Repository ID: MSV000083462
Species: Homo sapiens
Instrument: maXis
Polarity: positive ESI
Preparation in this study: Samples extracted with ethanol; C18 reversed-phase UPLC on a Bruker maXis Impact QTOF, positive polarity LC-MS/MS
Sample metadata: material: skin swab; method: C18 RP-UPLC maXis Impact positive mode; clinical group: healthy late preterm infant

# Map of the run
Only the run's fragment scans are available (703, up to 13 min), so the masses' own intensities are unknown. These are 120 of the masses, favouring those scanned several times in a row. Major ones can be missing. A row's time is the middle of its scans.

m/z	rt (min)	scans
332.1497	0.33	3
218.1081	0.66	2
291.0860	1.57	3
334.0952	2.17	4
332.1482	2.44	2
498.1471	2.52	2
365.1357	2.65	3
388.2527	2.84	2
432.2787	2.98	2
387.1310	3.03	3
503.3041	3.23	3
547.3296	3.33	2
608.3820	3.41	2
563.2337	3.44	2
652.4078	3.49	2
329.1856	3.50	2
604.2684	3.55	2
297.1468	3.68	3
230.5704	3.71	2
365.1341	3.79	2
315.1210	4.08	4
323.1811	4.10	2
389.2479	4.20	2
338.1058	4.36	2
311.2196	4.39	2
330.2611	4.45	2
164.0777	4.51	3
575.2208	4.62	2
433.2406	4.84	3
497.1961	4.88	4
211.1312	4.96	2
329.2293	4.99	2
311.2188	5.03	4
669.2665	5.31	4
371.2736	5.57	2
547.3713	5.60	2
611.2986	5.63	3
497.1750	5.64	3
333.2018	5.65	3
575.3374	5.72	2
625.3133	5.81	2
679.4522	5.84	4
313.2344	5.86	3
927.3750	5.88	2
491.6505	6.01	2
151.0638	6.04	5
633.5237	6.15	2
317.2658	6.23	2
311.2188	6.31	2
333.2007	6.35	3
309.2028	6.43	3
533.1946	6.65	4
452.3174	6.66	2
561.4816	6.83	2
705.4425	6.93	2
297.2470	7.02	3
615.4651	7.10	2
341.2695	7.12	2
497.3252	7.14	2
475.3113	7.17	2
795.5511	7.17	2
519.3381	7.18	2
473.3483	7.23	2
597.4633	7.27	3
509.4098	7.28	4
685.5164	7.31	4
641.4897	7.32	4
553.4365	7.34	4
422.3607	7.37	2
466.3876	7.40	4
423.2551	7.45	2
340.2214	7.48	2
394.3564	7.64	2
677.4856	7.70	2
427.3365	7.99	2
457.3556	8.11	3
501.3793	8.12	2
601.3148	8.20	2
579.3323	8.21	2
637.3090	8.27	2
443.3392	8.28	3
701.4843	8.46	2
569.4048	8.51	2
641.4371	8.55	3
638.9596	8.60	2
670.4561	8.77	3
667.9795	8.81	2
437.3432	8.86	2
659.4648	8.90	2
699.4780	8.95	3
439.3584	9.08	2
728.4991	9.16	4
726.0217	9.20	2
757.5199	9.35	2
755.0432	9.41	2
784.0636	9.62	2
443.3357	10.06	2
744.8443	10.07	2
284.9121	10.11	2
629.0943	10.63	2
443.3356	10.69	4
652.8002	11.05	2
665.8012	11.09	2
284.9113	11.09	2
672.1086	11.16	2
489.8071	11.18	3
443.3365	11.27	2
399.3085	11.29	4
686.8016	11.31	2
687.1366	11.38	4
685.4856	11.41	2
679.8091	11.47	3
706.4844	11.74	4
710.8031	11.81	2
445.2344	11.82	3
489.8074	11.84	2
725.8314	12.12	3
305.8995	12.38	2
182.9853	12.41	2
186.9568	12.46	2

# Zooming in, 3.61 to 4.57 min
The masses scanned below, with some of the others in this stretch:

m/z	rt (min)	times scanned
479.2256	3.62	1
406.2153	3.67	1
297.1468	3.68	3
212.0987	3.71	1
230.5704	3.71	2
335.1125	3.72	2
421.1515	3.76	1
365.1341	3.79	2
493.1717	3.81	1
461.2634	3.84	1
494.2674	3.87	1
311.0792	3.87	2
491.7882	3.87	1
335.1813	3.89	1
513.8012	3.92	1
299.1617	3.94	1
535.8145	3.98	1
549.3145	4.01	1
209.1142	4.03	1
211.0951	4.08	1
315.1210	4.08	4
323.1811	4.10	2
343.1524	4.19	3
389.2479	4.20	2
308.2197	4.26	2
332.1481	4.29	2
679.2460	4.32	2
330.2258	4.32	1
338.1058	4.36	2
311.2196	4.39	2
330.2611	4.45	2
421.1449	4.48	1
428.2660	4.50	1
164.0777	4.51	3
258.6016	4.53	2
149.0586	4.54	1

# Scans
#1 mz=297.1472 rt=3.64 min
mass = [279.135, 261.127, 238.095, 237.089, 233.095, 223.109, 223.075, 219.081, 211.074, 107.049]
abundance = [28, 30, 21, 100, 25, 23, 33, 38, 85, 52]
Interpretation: C19H21O3+; most likely C19H20O3 as [M+H]+. No structure assigned.
Annotated peaks:
  107.049 = C7H7O+
  211.074 = C14H11O2+
  219.081 = C16H11O+
  223.075 = C15H11O2+
  233.095 = C17H13O+
  237.089 = C16H13O2+
  261.127 = C19H17O+

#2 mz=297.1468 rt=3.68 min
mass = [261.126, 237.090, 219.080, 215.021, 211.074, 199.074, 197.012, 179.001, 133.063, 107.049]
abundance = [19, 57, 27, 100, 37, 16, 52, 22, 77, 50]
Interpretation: C19H21O3+; most likely C19H20O3 as [M+H]+. No structure assigned. Much of the strong signal is not assigned to this ion.

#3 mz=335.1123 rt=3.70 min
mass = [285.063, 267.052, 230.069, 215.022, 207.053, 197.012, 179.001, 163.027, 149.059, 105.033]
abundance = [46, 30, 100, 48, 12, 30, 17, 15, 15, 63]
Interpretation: Likely metal adduct ion.

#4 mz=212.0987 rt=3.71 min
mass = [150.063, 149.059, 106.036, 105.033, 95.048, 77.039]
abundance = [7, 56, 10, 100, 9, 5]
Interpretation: Tentatively 2-(2-Hydroxyethoxy)ethyl benzoate, O=C(OCCOCCO)c1ccccc1 (C11H14O4, [M+H]+). Likely class: Benzene and substituted derivatives. What was isolated is the M+1 isotope of that ion.

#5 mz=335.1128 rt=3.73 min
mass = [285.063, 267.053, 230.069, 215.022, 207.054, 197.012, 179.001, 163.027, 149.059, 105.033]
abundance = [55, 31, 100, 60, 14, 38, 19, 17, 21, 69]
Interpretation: Likely metal adduct ion.

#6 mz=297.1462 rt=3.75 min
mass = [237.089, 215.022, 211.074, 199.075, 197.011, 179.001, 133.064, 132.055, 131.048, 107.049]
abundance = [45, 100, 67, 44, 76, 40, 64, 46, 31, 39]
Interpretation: C19H21O3+; most likely C19H20O3 as [M+H]+. No structure assigned.
Annotated peaks:
  107.049 = C7H7O+
  131.048 = C9H7O+
  133.064 = C9H9O+
  199.075 = C13H11O2+
  211.074 = C14H11O2+
  237.089 = C16H13O2+
Possible structures for C19H20O3 [M+H]+ (probability):
  acerogenin C, O=C1CCCCc2ccc(O)c(c2)Oc2ccc(cc2)CC1: 0.09
  Acerogenin L, O=C1CCCCc2ccc(cc2)Oc2cc(ccc2O)CC1: 0.08
  none of these: 0.83

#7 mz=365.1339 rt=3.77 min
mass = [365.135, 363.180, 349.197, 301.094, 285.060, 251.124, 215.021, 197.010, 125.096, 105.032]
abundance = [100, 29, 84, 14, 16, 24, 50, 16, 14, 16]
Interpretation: Best ion formula, uncertain: C20H22NaO5+. A better scan would help confirm this.

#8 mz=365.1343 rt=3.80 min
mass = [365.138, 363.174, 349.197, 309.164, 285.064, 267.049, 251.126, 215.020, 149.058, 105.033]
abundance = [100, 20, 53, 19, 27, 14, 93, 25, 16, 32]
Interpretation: Best ion formula, uncertain: C20H22NaO5+. A better scan would help confirm this.

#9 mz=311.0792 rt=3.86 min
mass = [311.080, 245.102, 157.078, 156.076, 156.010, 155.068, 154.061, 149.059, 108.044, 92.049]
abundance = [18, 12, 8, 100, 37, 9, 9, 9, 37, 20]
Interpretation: Tentatively Sulfadimethoxine, COc1cc(NS(=O)(=O)c2ccc(N)cc2)nc(OC)n1 (C12H14N4O4S, [M+H]+). Likely class: Benzene and substituted derivatives. A better scan would help confirm this.
Annotated peaks:
  92.049 = C6H6N+
  108.044 = C6H6NO+
  149.059 = C9H9O2+
  154.061 = C6H8N3O2+
  156.076 = C6H10N3O2+
  245.102 = C12H13N4O2+
  311.080 = C12H15N4O4S+ (precursor)
Possible structures for C12H14N4O4S [M+H]+ (probability):
  Sulfadimethoxine, COc1cc(NS(=O)(=O)c2ccc(N)cc2)nc(OC)n1: 0.67
  sulphamoprine, COc1cc(OC)nc(NS(=O)(=O)c2ccc(N)cc2)n1: 0.08
  Sulfadoxine, COc1ncnc(NS(=O)(=O)c2ccc(N)cc2)c1OC: 0.04
  none of these: 0.21

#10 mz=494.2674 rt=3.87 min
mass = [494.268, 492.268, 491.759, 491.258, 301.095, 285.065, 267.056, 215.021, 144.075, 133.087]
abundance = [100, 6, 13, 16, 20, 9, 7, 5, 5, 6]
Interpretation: Best ion formula, uncertain: C24H41NNaO8+. This ion alone may not settle the call.

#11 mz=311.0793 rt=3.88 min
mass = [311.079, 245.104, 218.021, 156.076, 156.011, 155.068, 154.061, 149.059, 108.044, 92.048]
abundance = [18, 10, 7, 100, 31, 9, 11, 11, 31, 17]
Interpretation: Tentatively Sulfadimethoxine, COc1cc(NS(=O)(=O)c2ccc(N)cc2)nc(OC)n1 or a related isomer (C12H14N4O4S, [M+H]+). A better scan would help confirm this.
Annotated peaks:
  92.048 = C6H6N+
  108.044 = C6H6NO+
  154.061 = C6H8N3O2+
  156.011 = C6H6NO2S+
  156.076 = C6H10N3O2+
  245.104 = C12H13N4O2+
  311.079 = C12H15N4O4S+ (precursor)
Possible structures for C12H14N4O4S [M+H]+ (probability):
  Sulfadimethoxine, COc1cc(NS(=O)(=O)c2ccc(N)cc2)nc(OC)n1: 0.24
  Sulfadoxine, COc1ncnc(NS(=O)(=O)c2ccc(N)cc2)c1OC: 0.07
  sulphamoprine, COc1cc(OC)nc(NS(=O)(=O)c2ccc(N)cc2)n1: 0.03
  none of these: 0.66

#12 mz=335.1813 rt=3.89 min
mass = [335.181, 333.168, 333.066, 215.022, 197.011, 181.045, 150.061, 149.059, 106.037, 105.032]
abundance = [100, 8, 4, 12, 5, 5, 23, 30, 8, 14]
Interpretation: Best ion formula, uncertain: C17H28NaO5+. This ion alone may not settle the call.

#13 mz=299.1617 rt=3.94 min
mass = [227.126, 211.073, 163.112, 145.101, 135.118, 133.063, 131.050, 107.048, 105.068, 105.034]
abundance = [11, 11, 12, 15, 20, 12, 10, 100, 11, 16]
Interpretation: C19H23O3+; most likely C19H22O3 as [M+H]+. No structure assigned. A better scan would help confirm this.
Annotated peaks:
  105.034 = C7H5O+
  105.068 = C8H9+
  107.048 = C7H7O+
  131.050 = C9H7O+
  133.063 = C9H9O+
  135.118 = C10H15+
  145.101 = C11H13+
  163.112 = C11H15O+
  211.073 = C14H11O2+

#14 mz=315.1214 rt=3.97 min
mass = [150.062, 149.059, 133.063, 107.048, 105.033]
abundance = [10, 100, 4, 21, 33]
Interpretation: [M+H]+ of C18H18O5, probably Diethylene glycol dibenzoate, O=C(OCCOCCOC(=O)c1ccccc1)c1ccccc1. A better scan would help confirm this.
Annotated peaks:
  105.033 = C7H5O+ benzoyl
  107.048 = C7H7O+ (*C(=O)c1ccccc1)
  149.059 = C9H9O2+ (*CCOC(=O)c1ccccc1)
Possible structures for C18H18O5 [M+H]+ (probability):
  Diethylene glycol dibenzoate, O=C(OCCOCCOC(=O)c1ccccc1)c1ccccc1: 0.78
  none of these: 0.22

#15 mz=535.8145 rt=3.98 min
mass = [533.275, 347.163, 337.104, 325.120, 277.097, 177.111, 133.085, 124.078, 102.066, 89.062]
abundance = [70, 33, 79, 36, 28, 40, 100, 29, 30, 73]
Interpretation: Fragments with one fitting formula: 89.062 C4H9O2+.

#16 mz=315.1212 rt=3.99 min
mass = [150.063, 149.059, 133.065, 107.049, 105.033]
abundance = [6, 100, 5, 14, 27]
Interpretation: [M+H]+ of C18H18O5, probably Diethylene glycol dibenzoate, O=C(OCCOCCOC(=O)c1ccccc1)c1ccccc1. A better scan would help confirm this.
Annotated peaks:
  105.033 = C7H5O+ benzoyl
  107.049 = C7H7O+ (*C(=O)c1ccccc1)
  133.065 = C9H9O+
  149.059 = C9H9O2+ (*CCOC(=O)c1ccccc1)
Possible structures for C18H18O5 [M+H]+ (probability):
  Diethylene glycol dibenzoate, O=C(OCCOCCOC(=O)c1ccccc1)c1ccccc1: 0.80
  none of these: 0.20

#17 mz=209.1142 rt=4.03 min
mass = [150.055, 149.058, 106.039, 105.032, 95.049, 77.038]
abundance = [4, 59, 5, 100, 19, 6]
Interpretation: No annotation.

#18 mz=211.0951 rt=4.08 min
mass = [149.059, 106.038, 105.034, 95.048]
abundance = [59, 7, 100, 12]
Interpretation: [M+H]+ of C11H14O4, probably 2-(2-Hydroxyethoxy)ethyl benzoate, O=C(OCCOCCO)c1ccccc1. Likely class: Benzene and substituted derivatives.
Annotated peaks:
  95.048 = C6H7O+
  105.034 = C7H5O+ benzoyl
  149.059 = C9H9O2+ (*CCOC(=O)c1ccccc1)
Possible structures for C11H14O4 [M+H]+ (probability):
  2-(2-Hydroxyethoxy)ethyl benzoate, O=C(OCCOCCO)c1ccccc1: 0.76
  none of these: 0.24

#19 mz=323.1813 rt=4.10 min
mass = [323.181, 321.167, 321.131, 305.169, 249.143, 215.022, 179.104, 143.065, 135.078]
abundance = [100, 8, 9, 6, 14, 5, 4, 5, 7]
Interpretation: Ion formula C16H28NaO5+; adduct and structure open. A better scan would help confirm this.

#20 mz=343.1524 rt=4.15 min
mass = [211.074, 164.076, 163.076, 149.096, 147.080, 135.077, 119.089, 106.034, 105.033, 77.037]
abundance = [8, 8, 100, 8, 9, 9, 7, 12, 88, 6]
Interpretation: Tentatively Di(propylene glycol) dibenzoate, CC(COCC(C)OC(=O)c1ccccc1)OC(=O)c1ccccc1 (C20H22O5, [M+H]+). Likely class: Benzene and substituted derivatives.
Annotated peaks:
  77.037 = C6H5+
  105.033 = C7H5O+
  147.080 = C10H11O+
  149.096 = C10H13O+
  163.076 = C10H11O2+
  211.074 = C14H11O2+
Possible structures for C20H22O5 [M+H]+ (probability):
  Di(propylene glycol) dibenzoate, CC(COCC(C)OC(=O)c1ccccc1)OC(=O)c1ccccc1: 0.58
  2-(2-benzoyloxypropoxy)propyl benzoate, CC(COC(=O)c1ccccc1)OCC(C)OC(=O)c1ccccc1: 0.11
  3-(3-benzoyloxypropoxy)propyl benzoate, O=C(OCCCOCCCOC(=O)c1ccccc1)c1ccccc1: 0.10
  2-(1-benzoyloxypropan-2-yloxy)propyl benzoate, CC(COC(=O)c1ccccc1)OC(C)COC(=O)c1ccccc1: 0.09
  none of these: 0.12

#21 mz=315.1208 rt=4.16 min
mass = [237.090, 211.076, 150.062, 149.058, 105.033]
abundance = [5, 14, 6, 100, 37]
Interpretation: [M+H]+ of C18H18O5, probably Diethylene glycol dibenzoate, O=C(OCCOCCOC(=O)c1ccccc1)c1ccccc1. A better scan would help confirm this.
Annotated peaks:
  105.033 = C7H5O+ benzoyl
  149.058 = C9H9O2+ (*CCOC(=O)c1ccccc1)
  211.076 = C14H11O2+
  237.090 = C16H13O2+
Possible structures for C18H18O5 [M+H]+ (probability):
  Diethylene glycol dibenzoate, O=C(OCCOCCOC(=O)c1ccccc1)c1ccccc1: 0.72
  none of these: 0.28

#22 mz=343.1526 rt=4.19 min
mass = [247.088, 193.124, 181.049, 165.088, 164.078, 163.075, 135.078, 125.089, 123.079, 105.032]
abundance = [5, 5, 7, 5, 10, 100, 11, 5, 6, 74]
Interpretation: Tentatively Di(propylene glycol) dibenzoate, CC(COCC(C)OC(=O)c1ccccc1)OC(=O)c1ccccc1 (C20H22O5, [M+H]+). Likely class: Benzene and substituted derivatives.
Annotated peaks:
  105.032 = C7H5O+
  123.079 = C8H11O+
  163.075 = C10H11O2+
  181.049 = C9H9O4+
  193.124 = C12H17O2+
Possible structures for C20H22O5 [M+H]+ (probability):
  Di(propylene glycol) dibenzoate, CC(COCC(C)OC(=O)c1ccccc1)OC(=O)c1ccccc1: 0.59
  2-(2-benzoyloxypropoxy)propyl benzoate, CC(COC(=O)c1ccccc1)OCC(C)OC(=O)c1ccccc1: 0.11
  3-(3-benzoyloxypropoxy)propyl benzoate, O=C(OCCCOCCCOC(=O)c1ccccc1)c1ccccc1: 0.10
  2-(1-benzoyloxypropan-2-yloxy)propyl benzoate, CC(COC(=O)c1ccccc1)OC(C)COC(=O)c1ccccc1: 0.09
  none of these: 0.11

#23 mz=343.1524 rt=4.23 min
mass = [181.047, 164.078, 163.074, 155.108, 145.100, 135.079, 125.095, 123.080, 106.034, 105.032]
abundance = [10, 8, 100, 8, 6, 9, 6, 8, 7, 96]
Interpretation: C20H23O5+; most likely C20H22O5 as [M+H]+. No structure assigned.
Annotated peaks:
  105.032 = C7H5O+
  123.080 = C8H11O+
  125.095 = C8H13O+
  135.079 = C9H11O+
  145.100 = C11H13+
  155.108 = C9H15O2+
  163.074 = C10H11O2+

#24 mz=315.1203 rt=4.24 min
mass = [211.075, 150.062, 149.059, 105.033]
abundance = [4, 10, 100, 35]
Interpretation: Tentatively Diethylene glycol dibenzoate, O=C(OCCOCCOC(=O)c1ccccc1)c1ccccc1 (C18H18O5, [M+H]+). A better scan would help confirm this.
Annotated peaks:
  105.033 = C7H5O+
  149.059 = C9H9O2+
  211.075 = C14H11O2+
Possible structures for C18H18O5 [M+H]+ (probability):
  Diethylene glycol dibenzoate, O=C(OCCOCCOC(=O)c1ccccc1)c1ccccc1: 0.66
  none of these: 0.34

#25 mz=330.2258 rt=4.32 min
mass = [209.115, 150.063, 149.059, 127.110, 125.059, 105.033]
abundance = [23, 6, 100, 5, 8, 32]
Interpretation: C17H32NO5+; most likely C17H28O5 as [M+NH4]+. No structure assigned. A better scan would help confirm this.
Annotated peaks:
  105.033 = C7H5O+
  125.059 = C7H9O2+
  127.110 = C8H15O+
  149.059 = C9H9O2+

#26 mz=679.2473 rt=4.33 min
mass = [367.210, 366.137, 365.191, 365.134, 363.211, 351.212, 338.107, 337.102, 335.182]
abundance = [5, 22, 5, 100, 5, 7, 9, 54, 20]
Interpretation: Formula candidates: C29H43O18+ 0.33.

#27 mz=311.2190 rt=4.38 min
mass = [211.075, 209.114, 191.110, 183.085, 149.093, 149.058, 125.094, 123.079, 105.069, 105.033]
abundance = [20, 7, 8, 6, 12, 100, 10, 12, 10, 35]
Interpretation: Best ion formula, uncertain: C18H31O4+. A better scan would help confirm this.
Annotated peaks:
  105.033 = C7H5O+
  105.069 = C8H9+
  149.058 = C9H9O2+

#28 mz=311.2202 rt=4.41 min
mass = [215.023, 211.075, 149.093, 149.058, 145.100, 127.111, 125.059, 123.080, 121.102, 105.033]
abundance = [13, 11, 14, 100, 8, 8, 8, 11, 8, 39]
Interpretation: C18H31O4+; most likely C18H30O4 as [M+H]+. No structure assigned. Much of the strong signal is not assigned to this ion.

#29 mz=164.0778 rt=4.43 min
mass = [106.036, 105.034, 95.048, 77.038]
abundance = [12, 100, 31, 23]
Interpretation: Ion formula C10H11O2+; adduct and structure open. What was isolated is the M+1 isotope of that ion.

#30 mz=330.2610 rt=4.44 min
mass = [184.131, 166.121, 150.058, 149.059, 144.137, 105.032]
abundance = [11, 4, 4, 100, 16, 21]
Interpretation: Best ion formula, uncertain: C18H36NO4+. A better scan would help confirm this.
Annotated peaks:
  105.032 = C7H5O+
  144.137 = C8H18NO+
  149.059 = C9H9O2+

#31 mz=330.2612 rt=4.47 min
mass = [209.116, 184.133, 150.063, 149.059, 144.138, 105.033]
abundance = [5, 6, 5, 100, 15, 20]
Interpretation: Best ion formula, uncertain: C18H36NO4+. A better scan would help confirm this.
Annotated peaks:
  105.033 = C7H5O+
  144.138 = C8H18NO+
  149.059 = C9H9O2+
  184.133 = C10H18NO2+

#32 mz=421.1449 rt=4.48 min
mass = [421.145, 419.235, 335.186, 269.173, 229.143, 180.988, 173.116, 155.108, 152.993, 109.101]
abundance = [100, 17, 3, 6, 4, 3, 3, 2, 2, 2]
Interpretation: Best ion formula, uncertain: C19H26NaO9+. A better scan would help confirm this.

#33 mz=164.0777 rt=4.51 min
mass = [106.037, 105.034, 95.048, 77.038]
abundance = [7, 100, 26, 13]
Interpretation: Ion formula C10H11O2+; adduct and structure open. What was isolated is the M+1 isotope of that ion.

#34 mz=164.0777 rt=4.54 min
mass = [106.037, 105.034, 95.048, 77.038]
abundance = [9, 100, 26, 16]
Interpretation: Ion formula C10H11O2+; adduct and structure open. What was isolated is the M+1 isotope of that ion.

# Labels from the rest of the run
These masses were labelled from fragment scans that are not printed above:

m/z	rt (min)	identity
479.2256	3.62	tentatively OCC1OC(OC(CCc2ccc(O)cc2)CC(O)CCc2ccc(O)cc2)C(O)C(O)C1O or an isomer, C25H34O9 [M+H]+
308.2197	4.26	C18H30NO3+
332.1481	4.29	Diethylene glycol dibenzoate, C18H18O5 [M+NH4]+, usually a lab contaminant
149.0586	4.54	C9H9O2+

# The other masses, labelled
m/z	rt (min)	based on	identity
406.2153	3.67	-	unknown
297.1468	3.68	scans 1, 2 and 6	probably C19H20O3 [M+H]+
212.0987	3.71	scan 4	perhaps an isotope peak of C11H15O4+
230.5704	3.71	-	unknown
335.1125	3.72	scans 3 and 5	probably a metal adduct ion
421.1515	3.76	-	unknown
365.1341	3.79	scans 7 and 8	tentatively C20H22NaO5+
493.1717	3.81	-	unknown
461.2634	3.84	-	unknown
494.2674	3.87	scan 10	tentatively C24H41NNaO8+
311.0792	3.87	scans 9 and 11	tentatively Sulfadimethoxine, C12H14N4O4S [M+H]+, often an added standard
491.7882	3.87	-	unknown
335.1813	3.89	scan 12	tentatively C17H28NaO5+
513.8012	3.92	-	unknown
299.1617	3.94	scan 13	probably C19H22O3 [M+H]+
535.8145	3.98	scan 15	unknown
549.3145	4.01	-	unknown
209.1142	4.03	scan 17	unknown
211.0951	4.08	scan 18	likely 2-(2-Hydroxyethoxy)ethyl benzoate, C11H14O4 [M+H]+, usually a lab contaminant
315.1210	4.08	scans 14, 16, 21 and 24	likely Diethylene glycol dibenzoate, C18H18O5 [M+H]+, usually a lab contaminant
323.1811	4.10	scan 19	probably C16H28NaO5+
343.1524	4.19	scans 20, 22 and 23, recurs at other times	tentatively Di(propylene glycol) dibenzoate, C20H22O5 [M+H]+, usually a lab contaminant (perhaps background, or a peak's tail)
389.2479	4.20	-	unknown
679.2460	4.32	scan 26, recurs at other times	unknown (perhaps background, or a peak's tail)
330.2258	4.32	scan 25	probably C17H28O5 [M+NH4]+
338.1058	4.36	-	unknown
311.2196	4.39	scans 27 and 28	probably C18H30O4 [M+H]+ (the spectrum may be mixed)
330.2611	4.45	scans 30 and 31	tentatively C18H36NO4+
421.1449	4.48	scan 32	tentatively C19H26NaO9+
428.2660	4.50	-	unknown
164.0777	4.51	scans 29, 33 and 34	perhaps an isotope peak of C10H11O2+
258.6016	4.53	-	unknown